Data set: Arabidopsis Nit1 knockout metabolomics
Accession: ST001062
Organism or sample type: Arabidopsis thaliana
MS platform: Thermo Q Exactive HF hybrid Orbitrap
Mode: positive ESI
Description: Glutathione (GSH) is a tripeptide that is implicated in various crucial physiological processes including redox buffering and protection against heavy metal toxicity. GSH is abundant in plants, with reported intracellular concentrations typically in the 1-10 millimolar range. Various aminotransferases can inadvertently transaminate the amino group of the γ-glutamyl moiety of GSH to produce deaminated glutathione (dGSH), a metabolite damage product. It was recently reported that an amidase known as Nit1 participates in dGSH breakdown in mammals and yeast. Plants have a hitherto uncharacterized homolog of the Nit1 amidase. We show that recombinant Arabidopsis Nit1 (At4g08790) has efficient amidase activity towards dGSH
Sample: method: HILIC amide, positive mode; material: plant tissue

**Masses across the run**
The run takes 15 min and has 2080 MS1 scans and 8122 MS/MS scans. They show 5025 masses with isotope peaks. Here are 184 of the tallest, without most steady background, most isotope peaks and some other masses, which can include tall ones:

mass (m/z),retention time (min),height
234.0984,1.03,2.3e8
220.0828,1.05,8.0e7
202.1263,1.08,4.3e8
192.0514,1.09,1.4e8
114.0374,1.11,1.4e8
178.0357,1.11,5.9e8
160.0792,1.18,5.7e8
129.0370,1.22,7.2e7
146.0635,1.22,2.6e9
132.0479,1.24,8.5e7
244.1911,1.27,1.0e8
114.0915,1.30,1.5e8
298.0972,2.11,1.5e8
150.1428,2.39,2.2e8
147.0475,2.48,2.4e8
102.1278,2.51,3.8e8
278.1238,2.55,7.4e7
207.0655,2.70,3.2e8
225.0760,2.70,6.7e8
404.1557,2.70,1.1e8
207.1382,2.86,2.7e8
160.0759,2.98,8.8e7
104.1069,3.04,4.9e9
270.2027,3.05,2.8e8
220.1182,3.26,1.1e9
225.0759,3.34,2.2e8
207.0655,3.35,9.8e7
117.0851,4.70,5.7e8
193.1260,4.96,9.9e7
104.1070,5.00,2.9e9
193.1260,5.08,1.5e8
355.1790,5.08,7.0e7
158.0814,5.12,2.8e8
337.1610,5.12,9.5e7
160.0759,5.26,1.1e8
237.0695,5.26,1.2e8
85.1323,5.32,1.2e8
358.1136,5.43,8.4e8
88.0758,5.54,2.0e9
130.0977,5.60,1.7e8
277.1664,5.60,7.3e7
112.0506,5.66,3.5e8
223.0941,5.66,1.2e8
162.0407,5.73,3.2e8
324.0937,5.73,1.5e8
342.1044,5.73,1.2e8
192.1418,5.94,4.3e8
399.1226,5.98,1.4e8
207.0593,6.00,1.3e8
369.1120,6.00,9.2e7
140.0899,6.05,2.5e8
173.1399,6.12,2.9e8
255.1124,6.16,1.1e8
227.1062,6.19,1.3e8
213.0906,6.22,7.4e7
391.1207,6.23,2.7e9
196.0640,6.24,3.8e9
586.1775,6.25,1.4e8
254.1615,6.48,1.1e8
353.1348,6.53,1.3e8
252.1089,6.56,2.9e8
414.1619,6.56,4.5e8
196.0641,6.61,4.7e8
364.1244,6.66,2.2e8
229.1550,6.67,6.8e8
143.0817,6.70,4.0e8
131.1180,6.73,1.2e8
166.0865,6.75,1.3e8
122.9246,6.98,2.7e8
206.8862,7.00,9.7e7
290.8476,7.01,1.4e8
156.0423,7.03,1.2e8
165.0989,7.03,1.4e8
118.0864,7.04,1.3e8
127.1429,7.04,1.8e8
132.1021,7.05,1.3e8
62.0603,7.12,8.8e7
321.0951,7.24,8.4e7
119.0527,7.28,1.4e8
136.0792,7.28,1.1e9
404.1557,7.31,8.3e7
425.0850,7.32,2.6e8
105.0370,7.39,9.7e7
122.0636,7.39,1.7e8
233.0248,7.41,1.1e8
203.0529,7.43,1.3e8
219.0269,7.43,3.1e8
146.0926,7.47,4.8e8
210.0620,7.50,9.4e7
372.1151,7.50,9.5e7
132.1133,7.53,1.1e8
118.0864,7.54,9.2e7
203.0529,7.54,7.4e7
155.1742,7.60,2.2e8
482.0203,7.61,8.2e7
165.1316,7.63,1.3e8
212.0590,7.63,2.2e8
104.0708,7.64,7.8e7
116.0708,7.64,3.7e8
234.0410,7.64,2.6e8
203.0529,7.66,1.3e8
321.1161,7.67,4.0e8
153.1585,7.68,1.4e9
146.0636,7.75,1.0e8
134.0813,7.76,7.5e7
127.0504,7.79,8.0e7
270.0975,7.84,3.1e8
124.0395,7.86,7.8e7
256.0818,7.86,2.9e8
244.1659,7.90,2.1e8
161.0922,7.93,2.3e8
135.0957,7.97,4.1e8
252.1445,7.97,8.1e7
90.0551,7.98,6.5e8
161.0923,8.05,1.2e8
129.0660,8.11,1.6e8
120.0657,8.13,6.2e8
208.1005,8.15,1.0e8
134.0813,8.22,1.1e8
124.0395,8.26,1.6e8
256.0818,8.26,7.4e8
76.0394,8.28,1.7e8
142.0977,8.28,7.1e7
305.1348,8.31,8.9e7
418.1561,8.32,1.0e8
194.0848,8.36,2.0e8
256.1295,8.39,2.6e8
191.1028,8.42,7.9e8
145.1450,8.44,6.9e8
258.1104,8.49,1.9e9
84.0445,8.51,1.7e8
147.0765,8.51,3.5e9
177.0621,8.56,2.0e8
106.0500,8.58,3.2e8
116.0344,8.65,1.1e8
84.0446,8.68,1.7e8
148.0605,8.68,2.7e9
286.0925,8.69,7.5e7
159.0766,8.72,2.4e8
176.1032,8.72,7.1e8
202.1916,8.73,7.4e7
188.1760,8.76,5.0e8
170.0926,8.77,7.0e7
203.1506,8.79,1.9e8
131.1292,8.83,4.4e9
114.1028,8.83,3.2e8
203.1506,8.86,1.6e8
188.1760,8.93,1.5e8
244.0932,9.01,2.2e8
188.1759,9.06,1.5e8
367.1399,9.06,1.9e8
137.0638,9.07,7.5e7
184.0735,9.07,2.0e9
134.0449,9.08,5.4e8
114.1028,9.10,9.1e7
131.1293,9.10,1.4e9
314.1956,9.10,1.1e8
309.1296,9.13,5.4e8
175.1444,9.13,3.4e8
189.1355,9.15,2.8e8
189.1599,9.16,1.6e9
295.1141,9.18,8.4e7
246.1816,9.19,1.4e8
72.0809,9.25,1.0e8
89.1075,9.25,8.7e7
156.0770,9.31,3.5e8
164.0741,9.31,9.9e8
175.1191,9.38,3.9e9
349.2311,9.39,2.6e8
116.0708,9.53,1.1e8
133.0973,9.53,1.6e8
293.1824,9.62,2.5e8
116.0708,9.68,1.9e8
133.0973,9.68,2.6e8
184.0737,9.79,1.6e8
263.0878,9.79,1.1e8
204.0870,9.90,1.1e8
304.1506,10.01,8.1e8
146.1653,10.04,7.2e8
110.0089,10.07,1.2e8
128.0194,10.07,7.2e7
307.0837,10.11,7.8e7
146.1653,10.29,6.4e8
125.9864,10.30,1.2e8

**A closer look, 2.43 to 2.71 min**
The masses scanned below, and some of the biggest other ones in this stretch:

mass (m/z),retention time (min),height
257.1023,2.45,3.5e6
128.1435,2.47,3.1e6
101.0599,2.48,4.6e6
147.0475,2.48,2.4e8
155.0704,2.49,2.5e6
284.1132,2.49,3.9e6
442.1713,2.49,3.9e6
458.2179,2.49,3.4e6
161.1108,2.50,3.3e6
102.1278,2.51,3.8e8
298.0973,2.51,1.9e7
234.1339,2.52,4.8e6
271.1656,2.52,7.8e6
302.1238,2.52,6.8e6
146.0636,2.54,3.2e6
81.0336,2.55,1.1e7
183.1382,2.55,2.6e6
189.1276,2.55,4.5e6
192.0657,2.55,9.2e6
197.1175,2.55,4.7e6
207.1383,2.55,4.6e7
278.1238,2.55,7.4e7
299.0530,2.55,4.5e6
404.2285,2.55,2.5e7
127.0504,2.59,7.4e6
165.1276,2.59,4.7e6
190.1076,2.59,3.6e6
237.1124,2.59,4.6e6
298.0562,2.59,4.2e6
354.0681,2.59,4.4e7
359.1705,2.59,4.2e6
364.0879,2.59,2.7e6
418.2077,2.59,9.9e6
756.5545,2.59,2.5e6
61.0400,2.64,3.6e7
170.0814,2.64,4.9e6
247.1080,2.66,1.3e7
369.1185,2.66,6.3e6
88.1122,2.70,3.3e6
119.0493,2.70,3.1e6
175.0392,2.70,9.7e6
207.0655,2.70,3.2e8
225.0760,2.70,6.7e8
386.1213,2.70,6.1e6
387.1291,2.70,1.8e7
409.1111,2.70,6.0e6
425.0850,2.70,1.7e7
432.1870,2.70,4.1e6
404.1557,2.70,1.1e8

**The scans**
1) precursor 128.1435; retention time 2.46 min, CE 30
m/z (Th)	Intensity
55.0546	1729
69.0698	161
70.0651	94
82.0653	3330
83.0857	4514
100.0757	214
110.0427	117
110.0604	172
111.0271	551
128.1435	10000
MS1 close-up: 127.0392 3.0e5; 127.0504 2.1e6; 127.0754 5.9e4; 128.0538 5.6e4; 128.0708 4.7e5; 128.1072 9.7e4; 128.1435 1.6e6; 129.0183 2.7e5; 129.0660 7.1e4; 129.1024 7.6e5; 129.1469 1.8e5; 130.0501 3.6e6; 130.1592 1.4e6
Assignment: The ion is C8H18N+. Class: Organonitrogen compounds.
Annotated peaks: 55.0546 C4H7+ (loss of C4H11N); 83.0857 C6H11+ (loss of C2H7N); 128.1435 C8H18N+ precursor

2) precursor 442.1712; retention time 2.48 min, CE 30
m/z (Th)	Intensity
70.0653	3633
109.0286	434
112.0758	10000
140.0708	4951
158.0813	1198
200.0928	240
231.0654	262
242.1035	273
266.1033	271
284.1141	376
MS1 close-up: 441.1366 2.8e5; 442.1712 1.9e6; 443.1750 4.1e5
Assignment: The ion is C20H28NO10+.
Annotated peaks: 70.0653 C4H8N+; 109.0286 C6H5O2+; 112.0758 C6H10NO+; 140.0708 C7H10NO2+; 158.0813 C7H12NO3+

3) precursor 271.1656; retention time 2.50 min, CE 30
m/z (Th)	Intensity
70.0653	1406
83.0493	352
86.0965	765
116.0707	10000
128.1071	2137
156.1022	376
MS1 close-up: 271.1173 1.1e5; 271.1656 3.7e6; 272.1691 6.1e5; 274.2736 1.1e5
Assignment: Likely formula C13H22N2O4 ([M+H]+, ion C13H23N2O4+). Class: Carboxylic acids and derivatives.
Chance of each structure for C13H22N2O4 [M+H]+: CC(=O)NC(CC(C)C)C(=O)N1CCCC1C(=O)O (10%); CCC(C)C(NC(C)=O)C(=O)N1CCCC1C(=O)O (in silico) (7%); not listed (83%)
Annotated peaks: 70.0653 C4H8N+; 86.0965 C5H12N+; 116.0707 C5H10NO2+; 128.1071 C7H14NO+

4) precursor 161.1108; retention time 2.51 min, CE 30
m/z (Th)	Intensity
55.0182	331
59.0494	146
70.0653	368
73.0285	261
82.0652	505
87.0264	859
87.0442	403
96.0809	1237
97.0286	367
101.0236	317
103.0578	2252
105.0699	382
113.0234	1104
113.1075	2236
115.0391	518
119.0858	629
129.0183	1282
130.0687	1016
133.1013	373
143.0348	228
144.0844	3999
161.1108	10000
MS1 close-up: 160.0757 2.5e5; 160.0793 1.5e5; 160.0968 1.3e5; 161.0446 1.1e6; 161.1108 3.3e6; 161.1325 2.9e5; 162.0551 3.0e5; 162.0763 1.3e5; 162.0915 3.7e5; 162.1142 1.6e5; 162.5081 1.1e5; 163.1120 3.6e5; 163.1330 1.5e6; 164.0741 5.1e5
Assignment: Likely formula C7H16N2S ([M+H]+, ion C7H17N2S+).
Annotated peaks: 70.0653 C4H8N+ (loss of C3H9NS); 82.0652 C5H8N+; 87.0264 C4H7S+ (loss of C3H10N2); 96.0809 C6H10N+; 103.0578 C5H11S+ (loss of C2H6N2); 113.1075 C6H13N2+ (loss of CH4S); 130.0687 C6H12NS+ (loss of CH5N); 144.0844 C7H14NS+ (loss of NH3); 161.1108 C7H17N2S+ precursor

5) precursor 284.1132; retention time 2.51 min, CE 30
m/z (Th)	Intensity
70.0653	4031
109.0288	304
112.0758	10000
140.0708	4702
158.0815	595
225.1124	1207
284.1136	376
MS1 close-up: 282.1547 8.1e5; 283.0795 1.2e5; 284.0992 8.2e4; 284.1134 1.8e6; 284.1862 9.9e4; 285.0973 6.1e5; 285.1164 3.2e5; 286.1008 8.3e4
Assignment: The ion is C13H18NO6+.
Annotated peaks: 70.0653 C4H8N+; 112.0758 C6H10NO+; 140.0708 C7H10NO2+; 158.0815 C7H12NO3+; 225.1124 C12H17O4+ (loss of CHNO2); 284.1136 C13H18NO6+ precursor

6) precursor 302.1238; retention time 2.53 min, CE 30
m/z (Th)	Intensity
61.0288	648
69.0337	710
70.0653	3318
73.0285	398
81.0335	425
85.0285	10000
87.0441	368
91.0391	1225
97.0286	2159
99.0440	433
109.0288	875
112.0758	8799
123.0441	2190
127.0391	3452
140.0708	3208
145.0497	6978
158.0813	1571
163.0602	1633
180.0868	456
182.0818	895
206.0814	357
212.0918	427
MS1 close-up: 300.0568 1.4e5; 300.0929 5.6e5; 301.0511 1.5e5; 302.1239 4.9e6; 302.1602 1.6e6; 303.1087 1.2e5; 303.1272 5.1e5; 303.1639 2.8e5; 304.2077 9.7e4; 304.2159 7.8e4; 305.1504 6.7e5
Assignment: The ion is C13H20NO7+. Class: Organooxygen compounds.
Annotated peaks: 61.0288 C2H5O2+; 69.0337 C4H5O+; 81.0335 C5H5O+; 85.0285 C4H5O2+; 91.0391 C3H7O3+; 97.0286 C5H5O2+; 99.0440 C5H7O2+; 109.0288 C6H5O2+; 123.0441 C7H7O2+; 127.0391 C6H7O3+; 145.0497 C6H9O4+; 158.0813 C7H12NO3+; 163.0602 C6H11O5+; 180.0868 C6H14NO5+; 182.0818 C9H12NO3+; 212.0918 C10H14NO4+ (loss of C3H6O3)

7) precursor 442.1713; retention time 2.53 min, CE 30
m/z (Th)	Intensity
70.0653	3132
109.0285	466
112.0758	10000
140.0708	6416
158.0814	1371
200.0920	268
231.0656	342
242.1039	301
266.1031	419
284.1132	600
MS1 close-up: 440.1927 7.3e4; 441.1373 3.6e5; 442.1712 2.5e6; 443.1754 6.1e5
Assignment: The ion is C20H28NO10+.
Annotated peaks: 70.0653 C4H8N+; 109.0285 C6H5O2+; 112.0758 C6H10NO+; 140.0708 C7H10NO2+; 158.0814 C7H12NO3+; 266.1031 C13H16NO5+; 284.1132 C13H18NO6+

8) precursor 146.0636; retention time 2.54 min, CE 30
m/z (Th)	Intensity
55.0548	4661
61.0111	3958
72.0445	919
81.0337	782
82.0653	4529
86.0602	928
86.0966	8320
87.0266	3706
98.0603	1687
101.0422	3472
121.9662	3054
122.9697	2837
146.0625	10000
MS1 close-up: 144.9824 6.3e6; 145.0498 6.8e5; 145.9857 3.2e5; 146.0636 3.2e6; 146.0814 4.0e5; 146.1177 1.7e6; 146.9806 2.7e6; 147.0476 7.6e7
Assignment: The ion is C6H12NOS+.
Annotated peaks: 55.0548 C4H7+ (loss of C2H5NOS); 61.0111 C2H5S+ (loss of C4H7NO); 72.0445 C3H6NO+ (loss of C3H6S); 81.0337 C5H5O+; 82.0653 C5H8N+ (loss of CH4OS); 86.0602 C4H8NO+ (loss of C2H4S); 86.0966 C5H12N+ (loss of COS); 87.0266 C4H7S+ (loss of C2H5NO); 98.0603 C5H8NO+ (loss of CH4S); 101.0422 C5H9S+ (loss of CH3NO); 146.0625 C6H12NOS+ precursor

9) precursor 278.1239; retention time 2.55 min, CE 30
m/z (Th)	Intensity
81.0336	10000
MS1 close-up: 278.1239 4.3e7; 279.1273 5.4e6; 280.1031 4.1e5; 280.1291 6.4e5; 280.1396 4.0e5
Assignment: Likely formula C11H16O7 ([M+NH4]+, ion C11H20NO7+).
Chance of each structure for C11H16O7 [M+NH4]+: 2-(furan-2-ylmethoxy)-6-(hydroxymethyl)oxane-3,4,5-triol, OCC1OC(OCc2ccco2)C(O)C(O)C1O (in silico) (19%); beta-Furfuryl-beta-glucoside, OCC1OC(OCc2ccoc2)C(O)C(O)C1O (6%); not listed (75%)
Annotated peaks: 81.0336 C5H5O+

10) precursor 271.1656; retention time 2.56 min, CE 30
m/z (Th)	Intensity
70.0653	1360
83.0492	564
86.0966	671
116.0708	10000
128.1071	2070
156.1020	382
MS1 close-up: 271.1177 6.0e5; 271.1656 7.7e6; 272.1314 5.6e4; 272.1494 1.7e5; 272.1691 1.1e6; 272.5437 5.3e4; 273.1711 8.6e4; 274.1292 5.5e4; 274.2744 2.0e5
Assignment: Likely formula C13H22N2O4 ([M+H]+, ion C13H23N2O4+). Class: Carboxylic acids and derivatives.
Chance of each structure for C13H22N2O4 [M+H]+: CC(=O)NC(CC(C)C)C(=O)N1CCCC1C(=O)O (10%); CCC(C)C(NC(C)=O)C(=O)N1CCCC1C(=O)O (in silico) (7%); not listed (83%)
Annotated peaks: 70.0653 C4H8N+; 83.0492 C5H7O+; 86.0966 C5H12N+; 116.0708 C5H10NO2+; 128.1071 C7H14NO+

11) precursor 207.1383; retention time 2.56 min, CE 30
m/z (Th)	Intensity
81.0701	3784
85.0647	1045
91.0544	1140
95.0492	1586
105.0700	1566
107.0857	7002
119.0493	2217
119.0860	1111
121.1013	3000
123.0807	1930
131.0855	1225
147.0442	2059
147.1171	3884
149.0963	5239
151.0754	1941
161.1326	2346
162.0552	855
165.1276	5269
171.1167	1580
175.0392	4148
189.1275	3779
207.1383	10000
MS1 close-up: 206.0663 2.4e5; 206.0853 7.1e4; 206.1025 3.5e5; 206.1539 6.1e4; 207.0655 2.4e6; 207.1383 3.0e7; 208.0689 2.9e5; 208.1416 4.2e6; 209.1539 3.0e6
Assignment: The ion is C13H19O2+.
Annotated peaks: 81.0701 C6H9+; 85.0647 C5H9O+; 91.0544 C7H7+; 95.0492 C6H7O+; 105.0700 C8H9+; 107.0857 C8H11+; 119.0493 C8H7O+ (loss of C5H12O); 119.0860 C9H11+ (loss of C4H8O2); 121.1013 C9H13+ (loss of C4H6O2); 123.0807 C8H11O+ (loss of C5H8O); 131.0855 C10H11+ (loss of C3H8O2); 147.1171 C11H15+ (loss of C2H4O2); 149.0963 C10H13O+ (loss of C3H6O); 151.0754 C9H11O2+ (loss of C4H8); 161.1326 C12H17+ (loss of CH2O2); 165.1276 C11H17O+ (loss of C2H2O); 171.1167 C13H15+ (loss of 2 H2O); 189.1275 C13H17O+ (loss of H2O); 207.1383 C13H19O2+ precursor

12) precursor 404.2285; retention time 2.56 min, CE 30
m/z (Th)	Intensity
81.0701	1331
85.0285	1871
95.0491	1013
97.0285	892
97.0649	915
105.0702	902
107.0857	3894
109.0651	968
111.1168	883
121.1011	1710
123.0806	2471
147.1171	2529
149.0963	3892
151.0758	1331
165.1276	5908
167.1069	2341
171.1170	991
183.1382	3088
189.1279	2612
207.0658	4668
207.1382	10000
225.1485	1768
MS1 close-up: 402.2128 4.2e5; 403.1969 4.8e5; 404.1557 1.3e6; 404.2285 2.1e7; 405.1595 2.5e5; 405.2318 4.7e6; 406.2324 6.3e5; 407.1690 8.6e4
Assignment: Likely formula C19H30O8 ([M+NH4]+, ion C19H34NO8+).
Annotated peaks: 81.0701 C6H9+; 85.0285 C4H5O2+; 95.0491 C6H7O+; 97.0285 C5H5O2+; 97.0649 C6H9O+; 105.0702 C8H9+; 107.0857 C8H11+; 109.0651 C7H9O+; 111.1168 C8H15+; 121.1011 C9H13+; 123.0806 C8H11O+; 147.1171 C11H15+; 149.0963 C10H13O+; 151.0758 C9H11O2+; 165.1276 C11H17O+; 167.1069 C10H15O2+; 171.1170 C13H15+; 183.1382 C11H19O2+; 189.1279 C13H17O+; 207.0658 C11H11O4+; 207.1382 C13H19O2+; 225.1485 C13H21O3+

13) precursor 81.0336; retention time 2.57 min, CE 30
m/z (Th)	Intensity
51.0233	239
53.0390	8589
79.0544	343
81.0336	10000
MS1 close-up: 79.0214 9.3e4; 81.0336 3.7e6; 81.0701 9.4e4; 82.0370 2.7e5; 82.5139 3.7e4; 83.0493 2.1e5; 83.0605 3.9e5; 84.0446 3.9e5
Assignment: Elutes with scan 9, which has this ion among its fragments, so it may be a piece formed before the scan. Without that clue: The ion is C5H5O+.
Annotated peaks: 53.0390 C4H5+ (loss of CO); 81.0336 C5H5O+ precursor

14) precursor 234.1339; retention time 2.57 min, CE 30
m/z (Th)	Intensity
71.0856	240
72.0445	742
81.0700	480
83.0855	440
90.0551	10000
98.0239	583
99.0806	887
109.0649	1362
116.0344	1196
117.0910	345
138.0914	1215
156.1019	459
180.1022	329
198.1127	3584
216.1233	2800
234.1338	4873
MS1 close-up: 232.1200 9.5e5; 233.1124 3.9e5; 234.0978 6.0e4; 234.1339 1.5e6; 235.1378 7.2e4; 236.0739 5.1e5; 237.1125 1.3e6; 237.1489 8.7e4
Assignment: Likely formula C10H19NO5 ([M+H]+, ion C10H20NO5+).
Chance of each structure for C10H19NO5 [M+H]+: CC(O)C(C)(C)C(O)C(=O)NCCC(=O)O (20%); CCC(C)(CO)C(O)C(=O)NCCC(=O)O (in silico) (10%); CC(C)(CCO)C(O)C(=O)NCCC(=O)O (3%); not listed (67%)
Annotated peaks: 72.0445 C3H6NO+; 81.0700 C6H9+; 83.0855 C6H11+; 90.0551 C3H8NO2+; 98.0239 C4H4NO2+; 99.0806 C6H11O+; 109.0649 C7H9O+; 116.0344 C4H6NO3+; 138.0914 C8H12NO+; 156.1019 C8H14NO2+ (loss of C2H6O3); 198.1127 C10H16NO3+ (loss of 2 H2O); 216.1233 C10H18NO4+ (loss of H2O); 234.1338 C10H20NO5+ precursor

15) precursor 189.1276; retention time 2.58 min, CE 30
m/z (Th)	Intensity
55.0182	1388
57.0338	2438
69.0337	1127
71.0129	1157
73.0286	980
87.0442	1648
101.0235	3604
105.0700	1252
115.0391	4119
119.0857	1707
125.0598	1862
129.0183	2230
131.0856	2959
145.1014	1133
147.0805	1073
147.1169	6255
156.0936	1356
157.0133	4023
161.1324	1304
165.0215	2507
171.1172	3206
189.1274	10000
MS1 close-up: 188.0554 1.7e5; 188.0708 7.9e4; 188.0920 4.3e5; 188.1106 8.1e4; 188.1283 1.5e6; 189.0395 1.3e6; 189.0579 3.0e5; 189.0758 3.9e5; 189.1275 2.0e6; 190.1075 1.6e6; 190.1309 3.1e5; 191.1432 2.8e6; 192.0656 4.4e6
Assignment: The ion is C13H17O+. May be an in-source fragment.
Annotated peaks: 55.0182 C3H3O+; 57.0338 C3H5O+; 69.0337 C4H5O+; 105.0700 C8H9+ (loss of C5H8O); 119.0857 C9H11+ (loss of C4H6O); 131.0856 C10H11+ (loss of C3H6O); 145.1014 C11H13+ (loss of C2H4O); 147.0805 C10H11O+ (loss of C3H6); 147.1169 C11H15+ (loss of C2H2O); 156.0936 C12H12+•; 161.1324 C12H17+ (loss of CO); 171.1172 C13H15+ (loss of H2O); 189.1274 C13H17O+ precursor

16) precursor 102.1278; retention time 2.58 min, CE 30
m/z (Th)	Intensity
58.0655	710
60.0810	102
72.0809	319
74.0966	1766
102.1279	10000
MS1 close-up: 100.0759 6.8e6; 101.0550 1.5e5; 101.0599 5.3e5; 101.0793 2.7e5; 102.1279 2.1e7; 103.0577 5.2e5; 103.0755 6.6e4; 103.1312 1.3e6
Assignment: Likely formula C6H15N ([M+H]+, ion C6H16N+).
Chance of each structure for C6H15N [M+H]+: Triethylamine, CCN(CC)CC (45%); not listed (55%)
Annotated peaks: 58.0655 C3H8N+ (loss of C3H8); 60.0810 C3H10N+ (loss of C3H6); 72.0809 C4H10N+ (loss of C2H6); 74.0966 C4H12N+ (loss of C2H4); 102.1279 C6H16N+ precursor

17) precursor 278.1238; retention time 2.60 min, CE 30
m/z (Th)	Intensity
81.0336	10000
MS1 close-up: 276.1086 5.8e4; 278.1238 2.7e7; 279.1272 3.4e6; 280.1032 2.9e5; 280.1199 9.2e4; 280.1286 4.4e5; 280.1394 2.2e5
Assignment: Likely formula C11H16O7 ([M+NH4]+, ion C11H20NO7+).
Chance of each structure for C11H16O7 [M+NH4]+: 2-(furan-2-ylmethoxy)-6-(hydroxymethyl)oxane-3,4,5-triol, OCC1OC(OCc2ccco2)C(O)C(O)C1O (in silico) (19%); beta-Furfuryl-beta-glucoside, OCC1OC(OCc2ccoc2)C(O)C(O)C1O (6%); not listed (75%)
Annotated peaks: 81.0336 C5H5O+

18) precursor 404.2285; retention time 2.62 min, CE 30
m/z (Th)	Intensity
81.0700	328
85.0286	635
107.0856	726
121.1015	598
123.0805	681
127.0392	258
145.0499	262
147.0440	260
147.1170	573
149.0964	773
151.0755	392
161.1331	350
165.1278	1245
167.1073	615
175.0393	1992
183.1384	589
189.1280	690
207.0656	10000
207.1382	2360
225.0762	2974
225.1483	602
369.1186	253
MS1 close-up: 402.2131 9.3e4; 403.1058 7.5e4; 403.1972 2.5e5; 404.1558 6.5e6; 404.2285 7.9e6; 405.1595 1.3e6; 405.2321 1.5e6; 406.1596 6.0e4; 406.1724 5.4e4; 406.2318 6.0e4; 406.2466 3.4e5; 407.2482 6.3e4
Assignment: Likely formula C19H30O8 ([M+NH4]+, ion C19H34NO8+).
Chance of each structure for C19H30O8 [M+NH4]+: CC(=O)C=CC12OC1(C)CC(OC1OC(CO)C(O)C(O)C1O)CC2(C)C (8%); Sonchuionoside C, CC(=O)C=CC1=C(C)C(O)C(OC2OC(CO)C(O)C(O)C2O)CC1(C)C (3%); not listed (89%)
Annotated peaks: 85.0286 C4H5O2+; 107.0856 C8H11+; 121.1015 C9H13+; 123.0805 C8H11O+; 147.1170 C11H15+; 149.0964 C10H13O+; 165.1278 C11H17O+; 167.1073 C10H15O2+; 175.0393 C10H7O3+; 183.1384 C11H19O2+; 189.1280 C13H17O+; 207.0656 C11H11O4+; 207.1382 C13H19O2+; 225.1483 C13H21O3+

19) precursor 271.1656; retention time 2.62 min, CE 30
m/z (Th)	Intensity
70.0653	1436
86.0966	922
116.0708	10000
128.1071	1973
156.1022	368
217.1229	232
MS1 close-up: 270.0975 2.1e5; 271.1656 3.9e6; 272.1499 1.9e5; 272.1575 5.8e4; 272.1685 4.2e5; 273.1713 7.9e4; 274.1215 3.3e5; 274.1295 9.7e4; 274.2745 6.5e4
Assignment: Likely formula C13H22N2O4 ([M+H]+, ion C13H23N2O4+).
Chance of each structure for C13H22N2O4 [M+H]+: CC(=O)NC(CC(C)C)C(=O)N1CCCC1C(=O)O (10%); CCC(C)C(NC(C)=O)C(=O)N1CCCC1C(=O)O (in silico) (7%); not listed (83%)
Annotated peaks: 70.0653 C4H8N+; 86.0966 C5H12N+; 116.0708 C5H10NO2+; 128.1071 C7H14NO+

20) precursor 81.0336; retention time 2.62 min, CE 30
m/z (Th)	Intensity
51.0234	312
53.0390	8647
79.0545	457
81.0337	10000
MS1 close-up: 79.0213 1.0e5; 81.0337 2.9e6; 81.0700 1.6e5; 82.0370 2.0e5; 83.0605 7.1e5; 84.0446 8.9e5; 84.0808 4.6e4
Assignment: Comes out with scan 9, whose fragments include this mass, so it may be a piece formed before the scan. From this scan alone: The ion is C5H5O+.
Annotated peaks: 53.0390 C4H5+ (loss of CO); 81.0337 C5H5O+ precursor

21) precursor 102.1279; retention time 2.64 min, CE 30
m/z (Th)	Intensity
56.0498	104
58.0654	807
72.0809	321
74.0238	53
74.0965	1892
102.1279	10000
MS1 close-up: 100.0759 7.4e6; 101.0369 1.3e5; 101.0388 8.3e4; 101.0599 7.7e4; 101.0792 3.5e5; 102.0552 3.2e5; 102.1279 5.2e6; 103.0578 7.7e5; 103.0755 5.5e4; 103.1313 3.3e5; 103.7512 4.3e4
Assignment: Likely formula C6H15N ([M+H]+, ion C6H16N+). Class: Organonitrogen compounds.
Chance of each structure for C6H15N [M+H]+: Triethylamine, CCN(CC)CC (45%); not listed (55%)
Annotated peaks: 58.0654 C3H8N+ (loss of C3H8); 72.0809 C4H10N+ (loss of C2H6); 74.0965 C4H12N+ (loss of C2H4); 102.1279 C6H16N+ precursor

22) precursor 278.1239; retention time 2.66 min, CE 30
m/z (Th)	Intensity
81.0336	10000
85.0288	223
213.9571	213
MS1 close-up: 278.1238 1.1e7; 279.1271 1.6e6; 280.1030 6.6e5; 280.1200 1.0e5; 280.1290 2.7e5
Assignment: Likely formula C11H16O7 ([M+NH4]+, ion C11H20NO7+).
Chance of each structure for C11H16O7 [M+NH4]+: 2-(furan-2-ylmethoxy)-6-(hydroxymethyl)oxane-3,4,5-triol, OCC1OC(OCc2ccco2)C(O)C(O)C1O (in silico) (19%); beta-Furfuryl-beta-glucoside, OCC1OC(OCc2ccoc2)C(O)C(O)C1O (6%); not listed (75%)
Annotated peaks: 81.0336 C5H5O+

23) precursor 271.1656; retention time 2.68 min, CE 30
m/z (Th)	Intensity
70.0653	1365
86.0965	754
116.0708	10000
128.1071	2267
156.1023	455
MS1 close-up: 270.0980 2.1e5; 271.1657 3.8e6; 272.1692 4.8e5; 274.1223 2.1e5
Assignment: Likely formula C13H22N2O4 ([M+H]+, ion C13H23N2O4+). Class: Carboxylic acids and derivatives.
Chance of each structure for C13H22N2O4 [M+H]+: CC(=O)NC(CC(C)C)C(=O)N1CCCC1C(=O)O (10%); CCC(C)C(NC(C)=O)C(=O)N1CCCC1C(=O)O (in silico) (7%); not listed (83%)
Annotated peaks: 70.0653 C4H8N+; 86.0965 C5H12N+; 116.0708 C5H10NO2+; 128.1071 C7H14NO+; 156.1023 C8H14NO2+

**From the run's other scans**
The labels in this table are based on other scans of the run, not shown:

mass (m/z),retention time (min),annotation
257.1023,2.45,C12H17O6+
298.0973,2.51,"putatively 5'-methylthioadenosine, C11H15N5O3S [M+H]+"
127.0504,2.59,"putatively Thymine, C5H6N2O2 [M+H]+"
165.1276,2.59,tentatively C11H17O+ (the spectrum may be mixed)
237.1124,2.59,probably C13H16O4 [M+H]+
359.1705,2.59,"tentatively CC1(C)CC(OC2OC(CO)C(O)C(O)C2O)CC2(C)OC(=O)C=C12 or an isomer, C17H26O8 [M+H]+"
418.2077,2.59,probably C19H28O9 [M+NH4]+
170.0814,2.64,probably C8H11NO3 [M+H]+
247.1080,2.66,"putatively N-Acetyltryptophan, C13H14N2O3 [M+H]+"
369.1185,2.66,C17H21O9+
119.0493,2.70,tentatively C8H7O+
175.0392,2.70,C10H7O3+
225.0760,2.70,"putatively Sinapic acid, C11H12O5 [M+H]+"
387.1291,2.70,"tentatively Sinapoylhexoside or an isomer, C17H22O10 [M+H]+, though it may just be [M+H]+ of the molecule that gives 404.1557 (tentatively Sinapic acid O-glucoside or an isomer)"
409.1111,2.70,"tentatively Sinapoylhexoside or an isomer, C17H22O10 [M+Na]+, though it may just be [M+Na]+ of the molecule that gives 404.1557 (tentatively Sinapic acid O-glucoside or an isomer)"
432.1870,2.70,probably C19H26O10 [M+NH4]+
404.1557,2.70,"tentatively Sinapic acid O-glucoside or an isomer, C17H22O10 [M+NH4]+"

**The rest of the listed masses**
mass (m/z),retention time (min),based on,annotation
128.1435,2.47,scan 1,C8H18N+
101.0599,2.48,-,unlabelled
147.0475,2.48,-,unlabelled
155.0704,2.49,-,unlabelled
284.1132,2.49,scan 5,C13H18NO6+
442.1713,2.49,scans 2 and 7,C20H28NO10+
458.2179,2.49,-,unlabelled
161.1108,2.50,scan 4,probably C7H16N2S [M+H]+
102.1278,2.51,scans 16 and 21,probably C6H15N [M+H]+
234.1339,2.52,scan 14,probably C10H19NO5 [M+H]+
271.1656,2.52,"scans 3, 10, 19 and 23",probably C13H22N2O4 [M+H]+
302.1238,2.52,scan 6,C13H20NO7+
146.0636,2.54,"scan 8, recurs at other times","C6H12NOS+ (perhaps background, or a peak's tail)"
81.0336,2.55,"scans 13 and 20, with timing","C5H5O+, probably an in-source fragment of the molecule that gives 278.1238 (C11H16O7)"
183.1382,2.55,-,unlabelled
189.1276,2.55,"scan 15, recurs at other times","C13H17O+ (perhaps background, or a peak's tail)"
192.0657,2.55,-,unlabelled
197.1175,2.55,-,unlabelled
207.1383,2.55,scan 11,C13H19O2+
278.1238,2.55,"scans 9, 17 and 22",probably C11H16O7 [M+NH4]+
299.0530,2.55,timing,probably [M+K]+ of the molecule that gives 278.1238 (C11H16O7)
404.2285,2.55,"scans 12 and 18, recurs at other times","probably C19H30O8 [M+NH4]+ (perhaps background, or a peak's tail)"
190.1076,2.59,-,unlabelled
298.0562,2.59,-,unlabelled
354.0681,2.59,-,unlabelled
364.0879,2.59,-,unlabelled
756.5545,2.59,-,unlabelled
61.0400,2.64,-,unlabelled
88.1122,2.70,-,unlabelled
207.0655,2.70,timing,probably [M+H-H2O]+ of the molecule that gives 225.0760 (putatively Sinapic acid)
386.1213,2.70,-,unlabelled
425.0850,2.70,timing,probably [M+K]+ of the molecule that gives 404.1557 (tentatively Sinapic acid O-glucoside or an isomer)

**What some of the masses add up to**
- At 2.55 min, 3 masses probably come from one molecule, C11H16O7: 278.1238 [M+NH4]+, 299.0530 [M+K]+ and 81.0336 fragment.
- At 2.70 min, 2 masses probably come from one molecule, putatively Sinapic acid (C11H12O5): 225.0760 [M+H]+ and 207.0655 [M+H-H2O]+.
- At 2.70 min, 2 masses probably come from one molecule, tentatively Sinapic acid O-glucoside or an isomer (C17H22O10): 404.1557 [M+NH4]+ and 425.0850 [M+K]+.